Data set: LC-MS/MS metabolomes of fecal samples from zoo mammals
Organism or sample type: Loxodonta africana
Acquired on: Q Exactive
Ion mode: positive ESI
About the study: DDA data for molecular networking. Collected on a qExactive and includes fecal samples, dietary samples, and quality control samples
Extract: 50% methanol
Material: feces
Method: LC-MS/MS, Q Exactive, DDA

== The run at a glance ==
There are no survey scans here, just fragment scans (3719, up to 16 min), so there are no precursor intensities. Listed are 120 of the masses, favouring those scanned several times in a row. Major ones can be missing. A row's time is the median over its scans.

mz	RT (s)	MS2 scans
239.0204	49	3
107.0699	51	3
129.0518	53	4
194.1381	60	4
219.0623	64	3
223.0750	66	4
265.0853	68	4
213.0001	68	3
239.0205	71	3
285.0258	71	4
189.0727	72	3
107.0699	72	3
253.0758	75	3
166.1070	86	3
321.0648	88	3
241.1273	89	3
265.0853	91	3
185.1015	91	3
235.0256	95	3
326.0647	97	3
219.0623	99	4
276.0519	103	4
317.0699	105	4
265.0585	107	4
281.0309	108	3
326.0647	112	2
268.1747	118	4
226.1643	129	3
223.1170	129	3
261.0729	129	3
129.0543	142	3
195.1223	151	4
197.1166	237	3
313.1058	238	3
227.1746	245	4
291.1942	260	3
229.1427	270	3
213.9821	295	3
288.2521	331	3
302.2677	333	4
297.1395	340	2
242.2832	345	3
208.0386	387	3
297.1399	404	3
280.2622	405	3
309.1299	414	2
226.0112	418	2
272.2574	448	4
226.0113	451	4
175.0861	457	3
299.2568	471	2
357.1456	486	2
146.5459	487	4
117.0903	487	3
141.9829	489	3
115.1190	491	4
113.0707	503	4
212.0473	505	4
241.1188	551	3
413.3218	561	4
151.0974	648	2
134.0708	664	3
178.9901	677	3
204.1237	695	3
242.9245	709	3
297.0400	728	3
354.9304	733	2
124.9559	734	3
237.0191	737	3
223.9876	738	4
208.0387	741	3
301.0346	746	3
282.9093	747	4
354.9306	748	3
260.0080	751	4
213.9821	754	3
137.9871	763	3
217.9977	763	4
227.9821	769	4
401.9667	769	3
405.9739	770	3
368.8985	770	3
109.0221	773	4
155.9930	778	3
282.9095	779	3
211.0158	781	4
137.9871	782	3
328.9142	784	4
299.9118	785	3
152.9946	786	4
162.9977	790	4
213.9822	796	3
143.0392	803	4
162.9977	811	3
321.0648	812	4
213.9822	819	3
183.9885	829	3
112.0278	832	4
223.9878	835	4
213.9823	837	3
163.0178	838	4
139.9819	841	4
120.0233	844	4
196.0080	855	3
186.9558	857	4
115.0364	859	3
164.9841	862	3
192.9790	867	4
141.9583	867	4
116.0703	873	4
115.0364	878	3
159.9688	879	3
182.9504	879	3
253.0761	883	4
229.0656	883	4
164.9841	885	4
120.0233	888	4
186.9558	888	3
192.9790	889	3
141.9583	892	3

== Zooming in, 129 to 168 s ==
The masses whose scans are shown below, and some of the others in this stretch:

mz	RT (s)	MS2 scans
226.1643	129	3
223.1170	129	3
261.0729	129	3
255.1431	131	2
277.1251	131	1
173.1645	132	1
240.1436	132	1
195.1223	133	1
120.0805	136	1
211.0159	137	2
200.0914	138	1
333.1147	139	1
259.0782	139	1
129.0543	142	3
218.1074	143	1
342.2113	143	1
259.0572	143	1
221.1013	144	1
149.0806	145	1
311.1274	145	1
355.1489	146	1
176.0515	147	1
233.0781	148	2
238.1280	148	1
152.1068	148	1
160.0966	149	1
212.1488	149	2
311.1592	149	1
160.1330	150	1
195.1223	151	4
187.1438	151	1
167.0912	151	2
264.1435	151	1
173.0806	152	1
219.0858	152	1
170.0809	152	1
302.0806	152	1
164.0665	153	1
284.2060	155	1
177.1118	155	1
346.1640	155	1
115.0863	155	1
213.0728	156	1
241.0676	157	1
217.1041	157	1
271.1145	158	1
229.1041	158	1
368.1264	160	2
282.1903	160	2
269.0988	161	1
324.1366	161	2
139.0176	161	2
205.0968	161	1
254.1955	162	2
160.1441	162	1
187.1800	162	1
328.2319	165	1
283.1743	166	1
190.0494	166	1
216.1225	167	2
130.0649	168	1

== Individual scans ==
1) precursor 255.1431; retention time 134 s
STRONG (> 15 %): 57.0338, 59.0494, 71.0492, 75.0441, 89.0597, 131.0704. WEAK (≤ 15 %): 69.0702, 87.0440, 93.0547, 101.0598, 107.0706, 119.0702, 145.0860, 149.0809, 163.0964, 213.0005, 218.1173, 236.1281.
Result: C10H23O7+; most likely C10H22O7 as [M+H]+. No structure assigned. (p = 0.99).
Ranked candidates for C10H22O7 [M+H]+:
0.33 COCC(O)COCC(O)COCC(O)CO
0.03 COC(COC(CO)CO)COC(CO)CO
0.64 something else
Peak formulas, by exact mass:
m/z 163.0964 C7H15O4+ (loss of C3H8O3)
m/z 149.0809 C6H13O4+
m/z 145.0860 C7H13O3+
m/z 131.0704 C6H11O3+
m/z 101.0598 C5H9O2+
m/z 89.0597 C4H9O2+
m/z 87.0440 C4H7O2+
m/z 75.0441 C3H7O2+
m/z 71.0492 C4H7O+
m/z 59.0494 C3H7O+
m/z 57.0338 C3H5O+

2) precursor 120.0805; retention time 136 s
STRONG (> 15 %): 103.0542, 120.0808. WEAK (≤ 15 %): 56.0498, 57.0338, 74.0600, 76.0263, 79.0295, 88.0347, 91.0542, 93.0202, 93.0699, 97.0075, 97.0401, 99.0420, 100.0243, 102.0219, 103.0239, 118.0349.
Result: The ion is C8H10N+. (p = 1.00).
Peak formulas, by exact mass:
m/z 120.0808 C8H10N+ precursor
m/z 103.0542 C8H7+ (loss of NH3)
m/z 93.0699 C7H9+ (loss of HCN)
m/z 91.0542 C7H7+ (loss of CH3N)
m/z 56.0498 C3H6N+ (loss of C5H4)

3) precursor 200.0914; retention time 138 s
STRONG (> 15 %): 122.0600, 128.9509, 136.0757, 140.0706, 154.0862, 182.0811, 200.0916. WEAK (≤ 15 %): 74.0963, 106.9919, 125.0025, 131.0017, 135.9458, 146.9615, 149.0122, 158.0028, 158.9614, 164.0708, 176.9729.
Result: The ion is C9H14NO4+. (p = 0.96).
Peak formulas, by exact mass:
m/z 200.0916 C9H14NO4+ precursor
m/z 182.0811 C9H12NO3+ (loss of H2O)
m/z 164.0708 C9H10NO2+ (loss of 2 H2O)
m/z 154.0862 C8H12NO2+ (loss of CH2O2)
m/z 140.0706 C7H10NO2+ (loss of C2H4O2)
m/z 136.0757 C8H10NO+ (loss of CH2O2 + H2O)
m/z 122.0600 C7H8NO+ (loss of C2H6O3)

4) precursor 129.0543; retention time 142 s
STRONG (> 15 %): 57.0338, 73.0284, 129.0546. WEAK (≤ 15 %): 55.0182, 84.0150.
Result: The ion is C6H9O3+. (p = 0.99).
Peak formulas, by exact mass:
m/z 129.0546 C6H9O3+ precursor
m/z 73.0284 C3H5O2+ (loss of C3H4O)
m/z 57.0338 C3H5O+ (loss of C3H4O2)
m/z 55.0182 C3H3O+ (loss of C3H6O2)

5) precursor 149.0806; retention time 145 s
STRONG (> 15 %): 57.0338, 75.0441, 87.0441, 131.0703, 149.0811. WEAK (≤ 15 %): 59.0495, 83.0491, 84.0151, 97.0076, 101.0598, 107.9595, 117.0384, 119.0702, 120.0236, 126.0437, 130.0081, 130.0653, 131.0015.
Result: The ion is C6H13O4+. (p = 1.00).
Peak formulas, by exact mass:
m/z 149.0811 C6H13O4+ precursor
m/z 131.0703 C6H11O3+ (loss of H2O)
m/z 119.0702 C5H11O3+ (loss of CH2O)
m/z 101.0598 C5H9O2+ (loss of CH4O2)
m/z 87.0441 C4H7O2+ (loss of C2H6O2)
m/z 83.0491 C5H7O+
m/z 75.0441 C3H7O2+ (loss of C3H6O2)
m/z 59.0495 C3H7O+ (loss of C3H6O3)
m/z 57.0338 C3H5O+ (loss of C3H8O3)

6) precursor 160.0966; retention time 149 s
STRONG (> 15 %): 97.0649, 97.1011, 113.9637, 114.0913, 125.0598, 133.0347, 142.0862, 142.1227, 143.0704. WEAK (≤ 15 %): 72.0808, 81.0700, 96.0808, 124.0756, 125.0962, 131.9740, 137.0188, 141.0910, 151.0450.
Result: C7H14NO3+; most likely C7H13NO3 as [M+H]+. No structure assigned.

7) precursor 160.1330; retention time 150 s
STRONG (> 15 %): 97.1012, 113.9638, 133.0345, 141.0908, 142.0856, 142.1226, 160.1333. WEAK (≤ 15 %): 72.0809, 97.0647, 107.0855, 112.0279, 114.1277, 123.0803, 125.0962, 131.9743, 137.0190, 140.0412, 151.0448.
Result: The ion is C8H18NO2+.

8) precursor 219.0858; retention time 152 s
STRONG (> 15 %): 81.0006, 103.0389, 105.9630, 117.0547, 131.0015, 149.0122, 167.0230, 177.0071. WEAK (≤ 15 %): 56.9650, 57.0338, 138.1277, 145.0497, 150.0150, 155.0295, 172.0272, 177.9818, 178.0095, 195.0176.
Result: Tentative composition C9H15O6+. This ion alone may not settle the call. Much of the strong signal is not assigned to this ion.

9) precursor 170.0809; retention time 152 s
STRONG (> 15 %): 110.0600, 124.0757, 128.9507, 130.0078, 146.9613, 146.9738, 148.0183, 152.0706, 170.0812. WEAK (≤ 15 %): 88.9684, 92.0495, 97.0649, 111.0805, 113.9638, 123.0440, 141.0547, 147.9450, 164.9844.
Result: The ion is C8H12NO3+.

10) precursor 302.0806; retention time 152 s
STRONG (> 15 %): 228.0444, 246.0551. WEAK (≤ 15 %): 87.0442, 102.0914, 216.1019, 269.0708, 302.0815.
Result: Small ions: 102.0914 C5H12NO+. Formula candidates: C19H12NO3+ 0.84. Top candidate: [M+H]+ of C19H11NO3. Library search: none.

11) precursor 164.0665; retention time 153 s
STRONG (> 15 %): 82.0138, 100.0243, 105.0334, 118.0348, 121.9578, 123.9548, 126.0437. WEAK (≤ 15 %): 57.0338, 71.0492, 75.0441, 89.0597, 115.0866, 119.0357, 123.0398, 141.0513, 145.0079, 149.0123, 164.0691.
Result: Small ions: 89.0597 C4H9O2+, 71.0492 C4H7O+. No confident formula. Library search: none.

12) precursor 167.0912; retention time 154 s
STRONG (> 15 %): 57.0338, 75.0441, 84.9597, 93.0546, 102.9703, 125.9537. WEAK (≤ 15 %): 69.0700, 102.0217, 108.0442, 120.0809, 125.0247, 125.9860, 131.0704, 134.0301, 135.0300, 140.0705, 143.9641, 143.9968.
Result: C6H15O5+; most likely C6H14O5 as [M+H]+. No structure assigned. Much of the strong signal is not assigned to this ion.

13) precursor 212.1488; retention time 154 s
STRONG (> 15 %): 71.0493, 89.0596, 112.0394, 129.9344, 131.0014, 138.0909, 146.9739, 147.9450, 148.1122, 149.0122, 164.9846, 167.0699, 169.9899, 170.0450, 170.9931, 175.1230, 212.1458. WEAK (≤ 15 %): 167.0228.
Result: Tentative composition C8H22NO5+. This ion alone may not settle the call. Much of the strong signal is not assigned to this ion.

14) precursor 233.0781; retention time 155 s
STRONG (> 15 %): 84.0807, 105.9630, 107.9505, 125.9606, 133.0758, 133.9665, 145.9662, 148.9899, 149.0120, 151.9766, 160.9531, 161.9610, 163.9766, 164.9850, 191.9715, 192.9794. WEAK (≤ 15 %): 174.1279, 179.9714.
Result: Likely inorganic or metal-containing ion. (p = 0.80)

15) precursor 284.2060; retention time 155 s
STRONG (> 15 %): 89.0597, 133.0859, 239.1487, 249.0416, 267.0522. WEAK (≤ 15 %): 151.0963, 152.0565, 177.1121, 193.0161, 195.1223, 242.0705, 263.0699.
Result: [M+NH4]+ of C12H26O6; best candidate, uncertain: 3,6,9,12,15-Pentaoxaheptadecan-1-ol, CCOCCOCCOCCOCCOCCO. (p = 0.52).
Ranked candidates for C12H26O6 [M+NH4]+:
0.52 3,6,9,12,15-Pentaoxaheptadecan-1-ol, CCOCCOCCOCCOCCOCCO
0.48 something else
Peak formulas, by exact mass:
m/z 239.1487 C10H23O6+ (loss of C2H7N)
m/z 195.1223 C8H19O5+ (loss of C4H11NO)
m/z 151.0963 C6H15O4+
m/z 133.0859 C6H13O3+
m/z 89.0597 C4H9O2+

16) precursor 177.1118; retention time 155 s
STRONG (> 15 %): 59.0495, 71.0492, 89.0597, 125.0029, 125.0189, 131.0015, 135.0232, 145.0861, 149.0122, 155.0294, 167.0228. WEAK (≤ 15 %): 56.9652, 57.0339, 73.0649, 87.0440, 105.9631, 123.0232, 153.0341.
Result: Tentative composition C8H17O4+. (p = 0.84).
Peak formulas, by exact mass:
m/z 145.0861 C7H13O3+ (loss of CH4O)
m/z 89.0597 C4H9O2+ (loss of C4H8O2)
m/z 87.0440 C4H7O2+ (loss of C4H10O2)
m/z 73.0649 C4H9O+
m/z 71.0492 C4H7O+
m/z 59.0495 C3H7O+
m/z 57.0339 C3H5O+

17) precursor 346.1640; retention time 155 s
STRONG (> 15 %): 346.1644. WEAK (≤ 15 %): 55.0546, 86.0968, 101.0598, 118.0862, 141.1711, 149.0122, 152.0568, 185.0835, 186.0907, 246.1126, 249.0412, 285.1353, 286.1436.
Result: Precursor loses C2H4O2 to 286.1436. Formula candidates: C19H24NO5+ 0.88. Under C19H24NO5+: assigned product ions: 286.1436 C17H20NO3+, 246.1126 C14H16NO3+, 186.0907 C12H12NO+, 118.0862 C5H12NO2+, 101.0598 C5H9O2+, 86.0968 C5H12N+, 55.0546 C4H7+. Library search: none.

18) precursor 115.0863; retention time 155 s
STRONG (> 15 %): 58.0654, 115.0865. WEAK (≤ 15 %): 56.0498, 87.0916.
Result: [M+H]+ of C5H10N2O; best candidate, uncertain: 1,3-Dimethyl-2-imidazolidinone, CN1CCN(C)C1=O. (p = 0.68).
Ranked candidates for C5H10N2O [M+H]+:
0.68 1,3-Dimethyl-2-imidazolidinone, CN1CCN(C)C1=O
0.07 1-methylpiperazin-2-one, CN1CCNCC1=O
0.25 something else
Peak formulas, by exact mass:
m/z 115.0865 C5H11N2O+ precursor
m/z 87.0916 C4H11N2+ (loss of CO)
m/z 58.0654 C3H8N+ (loss of C2H3NO)
m/z 56.0498 C3H6N+ (loss of C2H5NO)

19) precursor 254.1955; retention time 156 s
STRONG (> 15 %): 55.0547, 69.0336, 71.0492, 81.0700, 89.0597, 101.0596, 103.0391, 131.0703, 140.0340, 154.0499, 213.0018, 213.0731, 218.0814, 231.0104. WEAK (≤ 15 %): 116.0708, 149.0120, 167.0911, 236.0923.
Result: Small ions: 81.0700 C6H9+, 55.0547 C4H7+. No confident formula. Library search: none.

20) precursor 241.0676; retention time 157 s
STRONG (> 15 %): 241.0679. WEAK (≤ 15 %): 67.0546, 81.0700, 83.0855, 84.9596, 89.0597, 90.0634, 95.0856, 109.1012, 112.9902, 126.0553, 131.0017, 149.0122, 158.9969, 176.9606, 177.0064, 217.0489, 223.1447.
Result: Tentative composition C9H14NaO6+. The call may need more than this one scan.

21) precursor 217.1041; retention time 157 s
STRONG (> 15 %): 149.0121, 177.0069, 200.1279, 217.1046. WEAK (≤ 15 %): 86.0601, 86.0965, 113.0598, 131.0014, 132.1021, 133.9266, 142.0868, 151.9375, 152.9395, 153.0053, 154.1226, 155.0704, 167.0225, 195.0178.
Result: Small ions: 86.0965 C5H12N+, 86.0601 C4H8NO+. Often a marker: 86.0965 (leucine or isoleucine immonium); isomers are possible. No confident formula. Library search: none.

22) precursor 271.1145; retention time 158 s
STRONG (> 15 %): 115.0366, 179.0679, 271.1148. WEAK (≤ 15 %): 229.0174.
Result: C11H20NaO6+; most likely C11H20O6 as [M+Na]+. No structure assigned. (p = 0.99).
Peak formulas, by exact mass:
m/z 271.1148 C11H20NaO6+ precursor
m/z 179.0679 C8H12NaO3+ (loss of C3H8O3)
m/z 115.0366 C3H8NaO3+

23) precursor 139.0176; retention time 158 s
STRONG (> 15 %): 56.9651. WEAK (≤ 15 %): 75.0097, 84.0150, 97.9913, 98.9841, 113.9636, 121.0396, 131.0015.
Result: Likely calcium adduct ion: CaC4H7N2O+. (p = 0.92)

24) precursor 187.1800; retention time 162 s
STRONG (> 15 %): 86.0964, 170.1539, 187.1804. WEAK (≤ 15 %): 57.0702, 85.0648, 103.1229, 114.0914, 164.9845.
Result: C10H23N2O+; most likely C10H22N2O as [M+H]+. No structure assigned. (p = 0.99). Likely class: Carboximidic acids and derivatives.
Peak formulas, by exact mass:
m/z 187.1804 C10H23N2O+ precursor
m/z 170.1539 C10H20NO+ (loss of NH3)
m/z 114.0914 C6H12NO+ (loss of C4H11N)
m/z 103.1229 C5H15N2+ (loss of C5H8O)
m/z 86.0964 C5H12N+
m/z 85.0648 C5H9O+
m/z 57.0702 C4H9+

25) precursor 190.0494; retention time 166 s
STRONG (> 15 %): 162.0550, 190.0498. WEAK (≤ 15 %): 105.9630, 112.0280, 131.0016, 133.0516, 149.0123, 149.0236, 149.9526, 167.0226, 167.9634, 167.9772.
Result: C10H8NO3+; most likely C10H7NO3 as [M+H]+. No structure assigned. (p = 0.96).
Peak formulas, by exact mass:
m/z 190.0498 C10H8NO3+ precursor
m/z 162.0550 C9H8NO2+ (loss of CO)
m/z 133.0516 C8H7NO+•

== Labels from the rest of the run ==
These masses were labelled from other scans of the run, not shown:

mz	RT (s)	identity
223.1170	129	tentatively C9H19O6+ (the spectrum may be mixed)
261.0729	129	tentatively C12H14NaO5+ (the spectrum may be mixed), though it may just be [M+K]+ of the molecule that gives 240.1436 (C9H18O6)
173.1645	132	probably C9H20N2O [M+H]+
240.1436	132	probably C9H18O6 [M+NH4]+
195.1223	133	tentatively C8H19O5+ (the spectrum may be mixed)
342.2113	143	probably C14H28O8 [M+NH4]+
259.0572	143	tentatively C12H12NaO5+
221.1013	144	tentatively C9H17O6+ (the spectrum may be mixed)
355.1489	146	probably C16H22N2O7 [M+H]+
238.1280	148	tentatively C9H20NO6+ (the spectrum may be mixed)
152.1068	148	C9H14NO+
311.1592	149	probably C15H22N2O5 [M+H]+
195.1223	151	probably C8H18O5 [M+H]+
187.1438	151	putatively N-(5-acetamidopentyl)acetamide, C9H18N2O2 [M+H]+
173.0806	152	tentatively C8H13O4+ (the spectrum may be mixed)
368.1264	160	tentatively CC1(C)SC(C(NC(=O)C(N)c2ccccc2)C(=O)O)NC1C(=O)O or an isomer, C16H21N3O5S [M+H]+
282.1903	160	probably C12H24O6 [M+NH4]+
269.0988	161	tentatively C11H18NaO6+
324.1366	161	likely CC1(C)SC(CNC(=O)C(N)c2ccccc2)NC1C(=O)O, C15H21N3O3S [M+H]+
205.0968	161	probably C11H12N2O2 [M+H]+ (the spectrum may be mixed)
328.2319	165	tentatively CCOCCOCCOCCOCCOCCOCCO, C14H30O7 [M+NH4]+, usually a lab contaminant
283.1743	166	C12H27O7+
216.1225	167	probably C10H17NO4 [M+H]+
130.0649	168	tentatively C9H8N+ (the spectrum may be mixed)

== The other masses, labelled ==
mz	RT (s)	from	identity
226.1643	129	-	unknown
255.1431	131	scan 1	probably C10H22O7 [M+H]+
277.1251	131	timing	probably [M+Na]+ of the molecule that gives 255.1431 (C10H22O7)
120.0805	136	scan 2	C8H10N+
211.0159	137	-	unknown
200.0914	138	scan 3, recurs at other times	C9H14NO4+ (perhaps background, or a peak's tail)
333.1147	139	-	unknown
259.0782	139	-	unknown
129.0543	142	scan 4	C6H9O3+
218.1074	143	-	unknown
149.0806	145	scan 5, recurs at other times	C6H13O4+ (perhaps background, or a peak's tail)
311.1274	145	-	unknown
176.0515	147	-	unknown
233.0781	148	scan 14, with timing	probably [M+K]+ of the molecule that gives 195.1223 (C8H18O5)
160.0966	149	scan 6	probably C7H13NO3 [M+H]+
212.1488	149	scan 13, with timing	probably [M+NH4]+ of the molecule that gives 195.1223 (C8H18O5)
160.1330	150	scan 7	probably C8H18NO2+
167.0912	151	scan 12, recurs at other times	probably C6H14O5 [M+H]+ (the spectrum may be mixed) (perhaps background, or a peak's tail)
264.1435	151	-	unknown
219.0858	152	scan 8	tentatively C9H15O6+ (the spectrum may be mixed)
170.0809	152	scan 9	probably C8H12NO3+
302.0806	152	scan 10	unknown
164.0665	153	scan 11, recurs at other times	unknown (perhaps background, or a peak's tail)
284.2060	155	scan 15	tentatively 3,6,9,12,15-Pentaoxaheptadecan-1-ol, C12H26O6 [M+NH4]+, usually a lab contaminant
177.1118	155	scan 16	tentatively C8H17O4+
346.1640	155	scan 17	unknown
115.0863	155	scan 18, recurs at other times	tentatively 1,3-Dimethyl-2-imidazolidinone, C5H10N2O [M+H]+ (perhaps background, or a peak's tail)
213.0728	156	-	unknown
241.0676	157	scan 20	tentatively C9H14NaO6+
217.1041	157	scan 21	unknown
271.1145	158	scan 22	probably C11H20O6 [M+Na]+
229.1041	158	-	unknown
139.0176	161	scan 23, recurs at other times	probably a calcium adduct ion (perhaps background, or a peak's tail)
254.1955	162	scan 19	unknown
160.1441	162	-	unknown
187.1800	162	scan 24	probably C10H22N2O [M+H]+
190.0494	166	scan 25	probably C10H7NO3 [M+H]+

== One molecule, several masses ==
- At 131 s, 2 masses probably come from one molecule, C10H22O7: 255.1431 [M+H]+ and 277.1251 [M+Na]+.
- At 151 s, 3 masses probably come from one molecule, C8H18O5: 195.1223 [M+H]+, 212.1488 [M+NH4]+ and 233.0781 [M+K]+.